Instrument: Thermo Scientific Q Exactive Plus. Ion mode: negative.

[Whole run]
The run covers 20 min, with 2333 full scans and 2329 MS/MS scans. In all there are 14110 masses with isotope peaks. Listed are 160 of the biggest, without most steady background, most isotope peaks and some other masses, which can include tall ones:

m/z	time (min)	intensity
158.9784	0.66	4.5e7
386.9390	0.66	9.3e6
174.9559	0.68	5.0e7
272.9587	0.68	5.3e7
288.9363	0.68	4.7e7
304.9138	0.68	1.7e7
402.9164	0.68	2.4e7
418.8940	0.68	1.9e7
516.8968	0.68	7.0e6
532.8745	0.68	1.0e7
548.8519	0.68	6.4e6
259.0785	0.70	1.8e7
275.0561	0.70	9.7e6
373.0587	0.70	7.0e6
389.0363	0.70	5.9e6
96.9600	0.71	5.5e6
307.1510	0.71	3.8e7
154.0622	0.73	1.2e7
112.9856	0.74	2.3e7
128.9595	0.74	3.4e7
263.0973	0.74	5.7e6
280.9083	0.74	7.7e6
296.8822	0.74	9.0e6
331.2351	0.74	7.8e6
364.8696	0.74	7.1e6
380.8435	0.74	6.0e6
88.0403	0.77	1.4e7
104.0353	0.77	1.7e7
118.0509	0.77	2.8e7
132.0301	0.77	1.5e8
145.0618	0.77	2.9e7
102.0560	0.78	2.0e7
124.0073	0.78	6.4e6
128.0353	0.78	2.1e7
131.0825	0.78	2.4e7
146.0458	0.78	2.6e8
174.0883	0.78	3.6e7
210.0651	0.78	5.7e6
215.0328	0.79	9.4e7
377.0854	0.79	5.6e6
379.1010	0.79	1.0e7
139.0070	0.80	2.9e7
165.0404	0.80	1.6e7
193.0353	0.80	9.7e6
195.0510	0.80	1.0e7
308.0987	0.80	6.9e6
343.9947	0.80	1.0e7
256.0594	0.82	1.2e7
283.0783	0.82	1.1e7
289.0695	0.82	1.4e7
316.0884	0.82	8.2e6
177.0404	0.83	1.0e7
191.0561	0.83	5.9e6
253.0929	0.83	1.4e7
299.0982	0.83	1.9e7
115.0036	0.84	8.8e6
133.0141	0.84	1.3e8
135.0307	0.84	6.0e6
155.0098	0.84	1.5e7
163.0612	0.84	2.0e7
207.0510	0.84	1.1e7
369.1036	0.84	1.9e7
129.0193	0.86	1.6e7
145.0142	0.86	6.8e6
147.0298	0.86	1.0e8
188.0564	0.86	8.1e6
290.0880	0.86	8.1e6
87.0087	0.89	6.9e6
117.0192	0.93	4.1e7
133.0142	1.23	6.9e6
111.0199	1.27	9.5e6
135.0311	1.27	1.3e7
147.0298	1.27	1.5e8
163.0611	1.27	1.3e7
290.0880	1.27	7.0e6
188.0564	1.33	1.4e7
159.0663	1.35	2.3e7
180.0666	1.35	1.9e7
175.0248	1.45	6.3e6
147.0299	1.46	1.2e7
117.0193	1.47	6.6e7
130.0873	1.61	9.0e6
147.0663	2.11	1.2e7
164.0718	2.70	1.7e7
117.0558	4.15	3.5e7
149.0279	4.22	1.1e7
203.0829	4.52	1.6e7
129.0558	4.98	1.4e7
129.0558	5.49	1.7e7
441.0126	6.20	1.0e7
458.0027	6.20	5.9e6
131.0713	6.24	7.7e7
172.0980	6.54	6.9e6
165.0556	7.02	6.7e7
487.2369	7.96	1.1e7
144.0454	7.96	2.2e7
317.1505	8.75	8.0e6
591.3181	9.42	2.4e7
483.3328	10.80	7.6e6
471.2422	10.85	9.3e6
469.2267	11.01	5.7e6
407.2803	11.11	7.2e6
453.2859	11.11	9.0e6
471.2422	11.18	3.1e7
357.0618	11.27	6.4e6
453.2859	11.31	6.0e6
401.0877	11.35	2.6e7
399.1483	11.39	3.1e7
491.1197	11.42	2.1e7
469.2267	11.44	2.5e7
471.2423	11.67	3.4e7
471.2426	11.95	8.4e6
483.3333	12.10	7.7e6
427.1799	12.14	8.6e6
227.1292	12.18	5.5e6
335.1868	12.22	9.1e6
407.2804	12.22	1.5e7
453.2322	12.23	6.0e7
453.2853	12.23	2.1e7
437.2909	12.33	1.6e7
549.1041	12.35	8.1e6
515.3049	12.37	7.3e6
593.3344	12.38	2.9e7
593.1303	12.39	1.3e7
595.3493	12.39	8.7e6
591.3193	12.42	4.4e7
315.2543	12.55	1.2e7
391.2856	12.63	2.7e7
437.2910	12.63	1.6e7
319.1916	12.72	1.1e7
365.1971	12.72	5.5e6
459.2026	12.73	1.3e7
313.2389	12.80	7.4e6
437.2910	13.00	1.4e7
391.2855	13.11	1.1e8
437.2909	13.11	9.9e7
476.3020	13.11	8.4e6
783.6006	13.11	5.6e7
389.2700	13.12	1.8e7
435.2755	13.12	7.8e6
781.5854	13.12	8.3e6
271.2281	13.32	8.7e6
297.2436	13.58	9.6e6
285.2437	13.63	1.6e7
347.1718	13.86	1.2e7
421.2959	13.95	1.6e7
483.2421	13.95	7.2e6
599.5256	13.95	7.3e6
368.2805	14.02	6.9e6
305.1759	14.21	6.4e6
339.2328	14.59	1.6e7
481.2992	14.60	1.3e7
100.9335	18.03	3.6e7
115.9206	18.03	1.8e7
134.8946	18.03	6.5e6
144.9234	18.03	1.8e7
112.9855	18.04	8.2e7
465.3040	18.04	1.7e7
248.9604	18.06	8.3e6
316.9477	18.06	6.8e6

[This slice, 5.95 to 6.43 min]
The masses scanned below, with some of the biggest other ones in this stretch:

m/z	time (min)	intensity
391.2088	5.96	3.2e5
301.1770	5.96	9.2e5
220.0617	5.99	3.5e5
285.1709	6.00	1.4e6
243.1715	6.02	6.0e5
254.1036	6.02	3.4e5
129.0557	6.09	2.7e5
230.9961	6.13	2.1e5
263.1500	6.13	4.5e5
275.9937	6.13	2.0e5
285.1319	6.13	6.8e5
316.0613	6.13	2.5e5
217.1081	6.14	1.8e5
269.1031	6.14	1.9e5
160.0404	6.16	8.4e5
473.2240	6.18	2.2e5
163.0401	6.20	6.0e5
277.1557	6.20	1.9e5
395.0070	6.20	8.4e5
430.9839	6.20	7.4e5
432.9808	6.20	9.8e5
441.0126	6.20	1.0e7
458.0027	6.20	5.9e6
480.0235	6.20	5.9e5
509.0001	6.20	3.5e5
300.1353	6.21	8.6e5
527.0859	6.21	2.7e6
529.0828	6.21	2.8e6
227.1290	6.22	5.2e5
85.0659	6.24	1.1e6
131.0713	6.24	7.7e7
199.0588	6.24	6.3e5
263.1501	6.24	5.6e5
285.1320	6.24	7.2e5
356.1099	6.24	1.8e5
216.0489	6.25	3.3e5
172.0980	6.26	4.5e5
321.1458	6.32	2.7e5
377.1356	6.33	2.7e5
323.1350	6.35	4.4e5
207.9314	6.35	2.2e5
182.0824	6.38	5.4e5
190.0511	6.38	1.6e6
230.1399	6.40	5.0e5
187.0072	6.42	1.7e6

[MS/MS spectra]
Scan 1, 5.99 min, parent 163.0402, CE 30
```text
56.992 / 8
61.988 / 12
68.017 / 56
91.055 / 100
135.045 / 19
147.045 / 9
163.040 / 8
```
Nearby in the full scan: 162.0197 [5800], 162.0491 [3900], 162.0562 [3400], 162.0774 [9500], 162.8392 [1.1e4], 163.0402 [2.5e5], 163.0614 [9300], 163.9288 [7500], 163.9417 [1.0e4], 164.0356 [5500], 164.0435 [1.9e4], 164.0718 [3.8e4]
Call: The ion is C9H7O3-. (p = 1.00).
Annotated peaks:
  91.055 C7H7- (C2O3 lost)
  135.045 C8H7O2- (CO lost)
  163.040 precursor

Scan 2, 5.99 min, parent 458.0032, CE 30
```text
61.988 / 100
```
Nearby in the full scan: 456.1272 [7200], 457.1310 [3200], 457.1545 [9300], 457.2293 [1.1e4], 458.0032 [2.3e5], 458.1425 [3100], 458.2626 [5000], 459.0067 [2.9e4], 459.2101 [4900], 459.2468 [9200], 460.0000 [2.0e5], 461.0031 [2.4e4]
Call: Candidate ion formulas, none certain: C22H14Cl2NO4S- 0.37.

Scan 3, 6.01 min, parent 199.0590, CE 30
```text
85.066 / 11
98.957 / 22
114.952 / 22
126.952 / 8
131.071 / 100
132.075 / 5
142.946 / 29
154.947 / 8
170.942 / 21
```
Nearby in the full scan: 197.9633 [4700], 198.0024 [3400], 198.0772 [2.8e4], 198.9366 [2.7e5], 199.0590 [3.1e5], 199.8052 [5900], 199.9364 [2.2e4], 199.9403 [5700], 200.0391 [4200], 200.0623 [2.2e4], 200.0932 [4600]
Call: The ion is C7H12NaO5-. This ion alone may not settle the call. (p = 0.95).
Annotated peaks:
  85.066 C5H9O-
  131.071 C6H11O3- (CHNaO2 lost)

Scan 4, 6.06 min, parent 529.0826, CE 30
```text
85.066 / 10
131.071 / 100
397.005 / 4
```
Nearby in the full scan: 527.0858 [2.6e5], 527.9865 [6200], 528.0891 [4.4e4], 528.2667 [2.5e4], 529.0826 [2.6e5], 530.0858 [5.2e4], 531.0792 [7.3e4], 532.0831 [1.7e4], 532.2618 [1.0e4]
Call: Not annotated.

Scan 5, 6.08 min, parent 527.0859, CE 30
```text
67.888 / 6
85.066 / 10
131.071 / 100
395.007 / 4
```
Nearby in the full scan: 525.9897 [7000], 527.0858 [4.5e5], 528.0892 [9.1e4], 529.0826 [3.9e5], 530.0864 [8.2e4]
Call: Candidate ion formulas, none certain: C22H23O13S- 0.13.

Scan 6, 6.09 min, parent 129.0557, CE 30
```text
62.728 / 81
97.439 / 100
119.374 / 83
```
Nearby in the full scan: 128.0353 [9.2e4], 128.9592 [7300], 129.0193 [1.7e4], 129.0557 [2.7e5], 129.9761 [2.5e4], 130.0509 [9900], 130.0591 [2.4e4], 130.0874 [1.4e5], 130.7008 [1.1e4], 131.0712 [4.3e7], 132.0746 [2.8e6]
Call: The ion is C6H9O3-. A better scan would help confirm this. Some main peaks are unassigned, so the spectrum may be mixed.

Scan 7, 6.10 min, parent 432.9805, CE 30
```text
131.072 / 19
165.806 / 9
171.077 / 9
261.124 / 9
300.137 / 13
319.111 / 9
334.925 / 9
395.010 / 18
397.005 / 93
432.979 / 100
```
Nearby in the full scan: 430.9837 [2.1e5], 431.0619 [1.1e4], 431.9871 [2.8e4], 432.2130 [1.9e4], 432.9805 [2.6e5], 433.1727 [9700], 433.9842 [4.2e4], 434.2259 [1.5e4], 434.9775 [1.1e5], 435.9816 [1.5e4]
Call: No annotation.

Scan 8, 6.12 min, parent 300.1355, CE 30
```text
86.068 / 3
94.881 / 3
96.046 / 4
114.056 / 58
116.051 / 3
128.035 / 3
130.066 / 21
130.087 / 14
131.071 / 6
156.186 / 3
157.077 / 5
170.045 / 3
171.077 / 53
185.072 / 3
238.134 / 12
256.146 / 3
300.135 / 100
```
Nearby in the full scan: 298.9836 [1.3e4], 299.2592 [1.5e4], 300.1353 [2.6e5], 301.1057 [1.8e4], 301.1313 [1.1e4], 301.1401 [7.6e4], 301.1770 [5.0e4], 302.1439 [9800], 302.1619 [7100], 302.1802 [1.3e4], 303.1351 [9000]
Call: The ion is C16H18N3O3-. (p = 1.00). Likely class: Carboxylic acids and derivatives.
Annotated peaks:
  96.046 C5H6NO-
  114.056 C5H8NO2-
  116.051 C8H6N-
  128.035 C5H6NO3-
  130.066 C9H8N-
  130.087 C6H12NO2-
  157.077 C10H9N2-
  171.077 C7H11N2O3-
  185.072 C11H9N2O-
  238.134 C15H16N3- (CH2O3 lost)
  300.135 precursor

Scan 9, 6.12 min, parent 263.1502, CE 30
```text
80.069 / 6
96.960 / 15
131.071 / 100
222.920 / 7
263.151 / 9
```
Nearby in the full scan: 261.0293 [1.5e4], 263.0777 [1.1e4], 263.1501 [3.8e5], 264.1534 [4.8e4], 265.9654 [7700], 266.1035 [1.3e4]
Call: The ion is C12H23O6-. (p = 1.00).
Annotated peaks:
  131.071 C6H11O3-
  263.151 precursor

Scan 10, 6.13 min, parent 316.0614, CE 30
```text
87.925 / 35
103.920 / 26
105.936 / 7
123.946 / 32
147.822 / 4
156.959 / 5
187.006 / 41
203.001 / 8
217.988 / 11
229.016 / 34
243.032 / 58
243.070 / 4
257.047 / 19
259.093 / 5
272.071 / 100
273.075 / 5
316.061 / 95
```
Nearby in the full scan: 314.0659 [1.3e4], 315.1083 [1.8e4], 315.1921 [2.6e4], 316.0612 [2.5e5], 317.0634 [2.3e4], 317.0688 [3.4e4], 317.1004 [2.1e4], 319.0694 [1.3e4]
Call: Losses from the precursor: CO2 to 272.071. Candidate ion formulas, none certain: C11H14N3O6S- 0.55. Top candidate: [M-H]- of C11H15N3O6S. If C11H14N3O6S-: fragments: 272.071 C10H14N3O4S-, 243.032 C10H11O5S-, 217.988 C5H4N3O5S-, 187.006 C7H7O4S-.

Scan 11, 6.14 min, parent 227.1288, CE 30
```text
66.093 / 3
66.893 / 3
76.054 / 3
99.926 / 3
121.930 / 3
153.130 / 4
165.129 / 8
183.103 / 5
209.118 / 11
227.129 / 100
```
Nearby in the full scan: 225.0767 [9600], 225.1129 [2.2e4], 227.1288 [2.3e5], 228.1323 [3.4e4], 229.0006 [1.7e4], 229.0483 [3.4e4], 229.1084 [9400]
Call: The ion is C12H19O4-. (p = 0.98).
Annotated peaks:
  165.129 C11H17O- (CH2O3 lost)
  183.103 C10H15O3- (C2H4O lost)
  209.118 C12H17O3- (H2O lost)
  227.129 precursor

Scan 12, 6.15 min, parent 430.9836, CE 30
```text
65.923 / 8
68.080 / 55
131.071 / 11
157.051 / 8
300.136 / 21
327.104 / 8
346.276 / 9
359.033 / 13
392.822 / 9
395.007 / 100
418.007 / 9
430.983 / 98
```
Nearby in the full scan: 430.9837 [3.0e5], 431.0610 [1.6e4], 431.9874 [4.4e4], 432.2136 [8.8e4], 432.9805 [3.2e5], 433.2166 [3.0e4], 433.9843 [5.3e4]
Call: Tentatively Sucralose, OCC1OC(OC2(CCl)OC(CCl)C(O)C2O)C(O)C(O)C1Cl or a related isomer (C12H19Cl3O8, [M+Cl]-). This ion alone may not settle the call. (p = 0.60).
Annotated peaks:
  131.071 C6H11O3-
  157.051 C7H9O4-
  395.007 C12H18Cl3O8- (HCl lost)
  430.983 precursor

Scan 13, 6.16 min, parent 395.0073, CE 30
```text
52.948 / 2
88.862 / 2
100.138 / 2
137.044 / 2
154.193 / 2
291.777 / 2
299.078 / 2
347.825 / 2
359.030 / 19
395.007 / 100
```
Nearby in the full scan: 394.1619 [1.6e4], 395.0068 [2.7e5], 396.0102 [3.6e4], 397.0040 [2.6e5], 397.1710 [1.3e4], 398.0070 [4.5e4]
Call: Comes out with scan 12, and together they fit one molecule, C12H19Cl3O8, as [M+Cl]- there and [M-H]- here. Tentatively Sucralose, OCC1OC(OC2(CCl)OC(CCl)C(O)C2O)C(O)C(O)C1Cl or a related isomer (C12H19Cl3O8, [M-H]-). (p = 0.66). Likely class: Organooxygen compounds.
Annotated peaks:
  359.030 C12H17Cl2O8- (HCl lost)
  395.007 precursor

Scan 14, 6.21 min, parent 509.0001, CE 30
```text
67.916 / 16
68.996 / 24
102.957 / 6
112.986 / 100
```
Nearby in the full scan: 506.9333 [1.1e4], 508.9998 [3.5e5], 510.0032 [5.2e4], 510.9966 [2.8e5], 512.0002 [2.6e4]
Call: Elutes with scan 12, and the two masses fit one molecule, C12H19Cl3O8, as [M+Cl]- there and [M+CF3COO]- here. From this scan alone: Reads as inorganic or metal-containing ion. (p = 0.80)

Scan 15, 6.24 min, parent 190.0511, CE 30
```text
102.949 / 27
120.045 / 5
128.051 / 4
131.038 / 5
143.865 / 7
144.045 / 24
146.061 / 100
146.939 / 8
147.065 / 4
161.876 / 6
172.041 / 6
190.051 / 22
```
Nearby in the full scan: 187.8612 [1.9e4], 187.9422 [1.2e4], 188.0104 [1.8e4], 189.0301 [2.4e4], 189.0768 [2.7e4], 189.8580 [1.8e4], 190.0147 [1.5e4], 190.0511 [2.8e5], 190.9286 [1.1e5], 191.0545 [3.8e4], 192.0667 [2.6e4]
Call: The ion is C10H8NO3-. (p = 1.00). Likely class: Indoles and derivatives.
Annotated peaks:
  120.045 C7H6NO- (C3H2O2 lost)
  128.051 C9H6N- (CH2O3 lost)
  144.045 C9H6NO- (CH2O2 lost)
  146.061 C9H8NO- (CO2 lost)
  172.041 C10H6NO2- (H2O lost)
  190.051 precursor

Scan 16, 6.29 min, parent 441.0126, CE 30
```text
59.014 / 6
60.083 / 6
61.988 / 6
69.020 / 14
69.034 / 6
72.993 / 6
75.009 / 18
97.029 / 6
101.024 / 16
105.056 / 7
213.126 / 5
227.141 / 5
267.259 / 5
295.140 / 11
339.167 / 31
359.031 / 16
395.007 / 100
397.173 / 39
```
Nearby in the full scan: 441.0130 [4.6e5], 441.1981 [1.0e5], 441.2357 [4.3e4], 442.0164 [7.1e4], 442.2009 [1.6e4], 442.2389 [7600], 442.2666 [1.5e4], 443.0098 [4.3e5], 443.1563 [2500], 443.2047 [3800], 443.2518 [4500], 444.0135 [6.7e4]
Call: Appears at about the same time as scan 12, and together they fit one molecule, C12H19Cl3O8, as [M+Cl]- there and [M+HCOO]- here. So this ion is probably C13H20Cl3O10-.
Annotated peaks:
  59.014 C2H3O2-
  69.034 C4H5O-
  72.993 C2HO3-
  75.009 C2H3O3-
  97.029 C5H5O2-
  101.024 C4H5O3-
  105.056 C4H9O3-
  359.031 C12H17Cl2O8- (CH3ClO2 lost)
  395.007 C12H18Cl3O8- (CH2O2 lost)

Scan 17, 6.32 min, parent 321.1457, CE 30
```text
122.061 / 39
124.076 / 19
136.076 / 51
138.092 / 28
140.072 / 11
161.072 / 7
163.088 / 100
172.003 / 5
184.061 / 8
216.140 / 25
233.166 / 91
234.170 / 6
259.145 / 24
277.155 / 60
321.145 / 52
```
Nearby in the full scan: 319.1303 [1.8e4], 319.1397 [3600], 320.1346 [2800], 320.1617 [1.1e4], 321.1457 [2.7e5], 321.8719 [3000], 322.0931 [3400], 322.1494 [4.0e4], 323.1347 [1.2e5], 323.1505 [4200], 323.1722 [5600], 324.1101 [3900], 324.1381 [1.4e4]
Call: Ion C16H21N2O5-, likely [M-H]- of C16H22N2O5; structure open. (p = 0.96).
Annotated peaks:
  122.061 C7H8NO-
  124.076 C7H10NO-
  136.076 C8H10NO-
  138.092 C8H12NO-
  140.072 C7H10NO2-
  161.072 C9H9N2O-
  163.088 C9H11N2O-
  184.061 C8H10NO4-
  216.140 C14H18NO-
  233.166 C14H21N2O- (C2O4 lost)
  259.145 C15H19N2O2- (CH2O3 lost)
  277.155 C15H21N2O3- (CO2 lost)
  321.145 precursor

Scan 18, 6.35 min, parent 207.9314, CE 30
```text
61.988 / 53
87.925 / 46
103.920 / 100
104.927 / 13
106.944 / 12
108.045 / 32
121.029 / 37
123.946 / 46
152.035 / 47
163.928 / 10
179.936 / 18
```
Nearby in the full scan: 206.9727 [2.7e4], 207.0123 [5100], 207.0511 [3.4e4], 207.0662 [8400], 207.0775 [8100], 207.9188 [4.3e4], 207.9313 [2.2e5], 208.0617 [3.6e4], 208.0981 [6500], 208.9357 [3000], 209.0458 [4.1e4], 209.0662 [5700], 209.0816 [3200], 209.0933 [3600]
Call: Reads as inorganic or metal-containing ion. (p = 0.80)

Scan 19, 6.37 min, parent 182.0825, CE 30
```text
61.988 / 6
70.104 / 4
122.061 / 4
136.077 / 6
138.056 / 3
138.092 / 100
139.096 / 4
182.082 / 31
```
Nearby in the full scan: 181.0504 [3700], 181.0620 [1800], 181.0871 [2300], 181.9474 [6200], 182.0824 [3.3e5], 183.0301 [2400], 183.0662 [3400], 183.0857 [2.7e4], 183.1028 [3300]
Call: The ion is C9H12NO3-. (p = 1.00).
Annotated peaks:
  136.077 C8H10NO- (CH2O2 lost)
  138.092 C8H12NO- (CO2 lost)
  182.082 precursor

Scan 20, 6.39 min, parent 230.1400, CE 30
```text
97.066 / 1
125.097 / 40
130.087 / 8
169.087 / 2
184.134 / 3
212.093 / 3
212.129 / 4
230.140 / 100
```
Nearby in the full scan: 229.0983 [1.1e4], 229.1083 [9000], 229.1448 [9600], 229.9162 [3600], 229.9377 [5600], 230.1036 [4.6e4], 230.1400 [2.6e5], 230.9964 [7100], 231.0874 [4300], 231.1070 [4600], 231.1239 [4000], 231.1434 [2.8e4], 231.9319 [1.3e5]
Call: The ion is C11H20NO4-. (p = 1.00).
Annotated peaks:
  125.097 C8H13O-
  130.087 C6H12NO2-
  169.087 C9H13O3- (C2H7NO lost)
  184.134 C10H18NO2- (CH2O2 lost)
  212.129 C11H18NO3- (H2O lost)
  230.140 precursor

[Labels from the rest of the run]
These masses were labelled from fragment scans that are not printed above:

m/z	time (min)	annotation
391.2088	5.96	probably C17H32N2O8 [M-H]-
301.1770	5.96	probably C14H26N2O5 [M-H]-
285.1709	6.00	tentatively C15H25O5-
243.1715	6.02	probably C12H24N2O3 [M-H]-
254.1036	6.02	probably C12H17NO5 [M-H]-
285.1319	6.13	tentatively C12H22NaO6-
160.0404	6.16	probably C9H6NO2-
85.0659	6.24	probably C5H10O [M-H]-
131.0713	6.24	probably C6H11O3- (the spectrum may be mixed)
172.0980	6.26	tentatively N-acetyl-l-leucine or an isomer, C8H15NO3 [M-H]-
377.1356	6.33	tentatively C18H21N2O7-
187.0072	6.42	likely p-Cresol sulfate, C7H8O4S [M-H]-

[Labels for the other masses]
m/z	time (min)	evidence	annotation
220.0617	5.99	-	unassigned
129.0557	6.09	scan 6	probably C6H9O3- (the spectrum may be mixed)
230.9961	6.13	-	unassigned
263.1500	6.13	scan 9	C12H23O6-
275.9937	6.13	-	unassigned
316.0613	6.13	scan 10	unassigned
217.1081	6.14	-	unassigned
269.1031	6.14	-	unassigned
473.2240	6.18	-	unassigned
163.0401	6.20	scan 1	C9H7O3-
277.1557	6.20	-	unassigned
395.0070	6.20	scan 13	tentatively Sucralose or an isomer, C12H19Cl3O8 [M-H]-
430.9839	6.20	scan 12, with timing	probably [M+Cl]- of the molecule that gives 395.0070 (tentatively Sucralose or an isomer)
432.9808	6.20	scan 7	unassigned
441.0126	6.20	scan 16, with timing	probably [M+HCOO]- of the molecule that gives 395.0070 (tentatively Sucralose or an isomer)
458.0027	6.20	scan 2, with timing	probably [M+NO3]- of the molecule that gives 395.0070 (tentatively Sucralose or an isomer)
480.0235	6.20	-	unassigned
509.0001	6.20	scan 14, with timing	probably [M+CF3COO]- of the molecule that gives 395.0070 (tentatively Sucralose or an isomer)
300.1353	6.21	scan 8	C16H18N3O3-
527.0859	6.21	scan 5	unassigned
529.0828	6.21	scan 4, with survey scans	probably an isotope peak of 527.0859
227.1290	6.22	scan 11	C12H19O4-
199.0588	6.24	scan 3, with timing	probably [M-H+HCOONa]- of the molecule that gives 131.0713 (C6H12O3)
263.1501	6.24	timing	probably [2M-H]- of the molecule that gives 131.0713 (C6H12O3)
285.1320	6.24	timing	probably [2M+Na-2H]- of the molecule that gives 131.0713 (C6H12O3)
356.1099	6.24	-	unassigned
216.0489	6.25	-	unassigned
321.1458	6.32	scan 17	probably C16H22N2O5 [M-H]-
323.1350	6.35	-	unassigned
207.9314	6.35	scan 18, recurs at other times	probably an inorganic or metal-containing ion (perhaps background, or a peak's tail)
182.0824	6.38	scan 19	C9H12NO3-
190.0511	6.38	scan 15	C10H8NO3-
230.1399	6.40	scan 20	C11H20NO4-

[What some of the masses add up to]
- At 6.20 min, 5 masses probably come from one molecule, tentatively Sucralose or an isomer (C12H19Cl3O8): 395.0070 [M-H]-, 441.0126 [M+HCOO]-, 430.9839 [M+Cl]-, 458.0027 [M+NO3]- and 509.0001 [M+CF3COO]-.
- At 6.24 min, 4 masses probably come from one molecule, C6H12O3: 131.0713 [M-H]-, 199.0588 [M-H+HCOONa]-, 263.1501 [2M-H]- and 285.1320 [2M+Na-2H]-.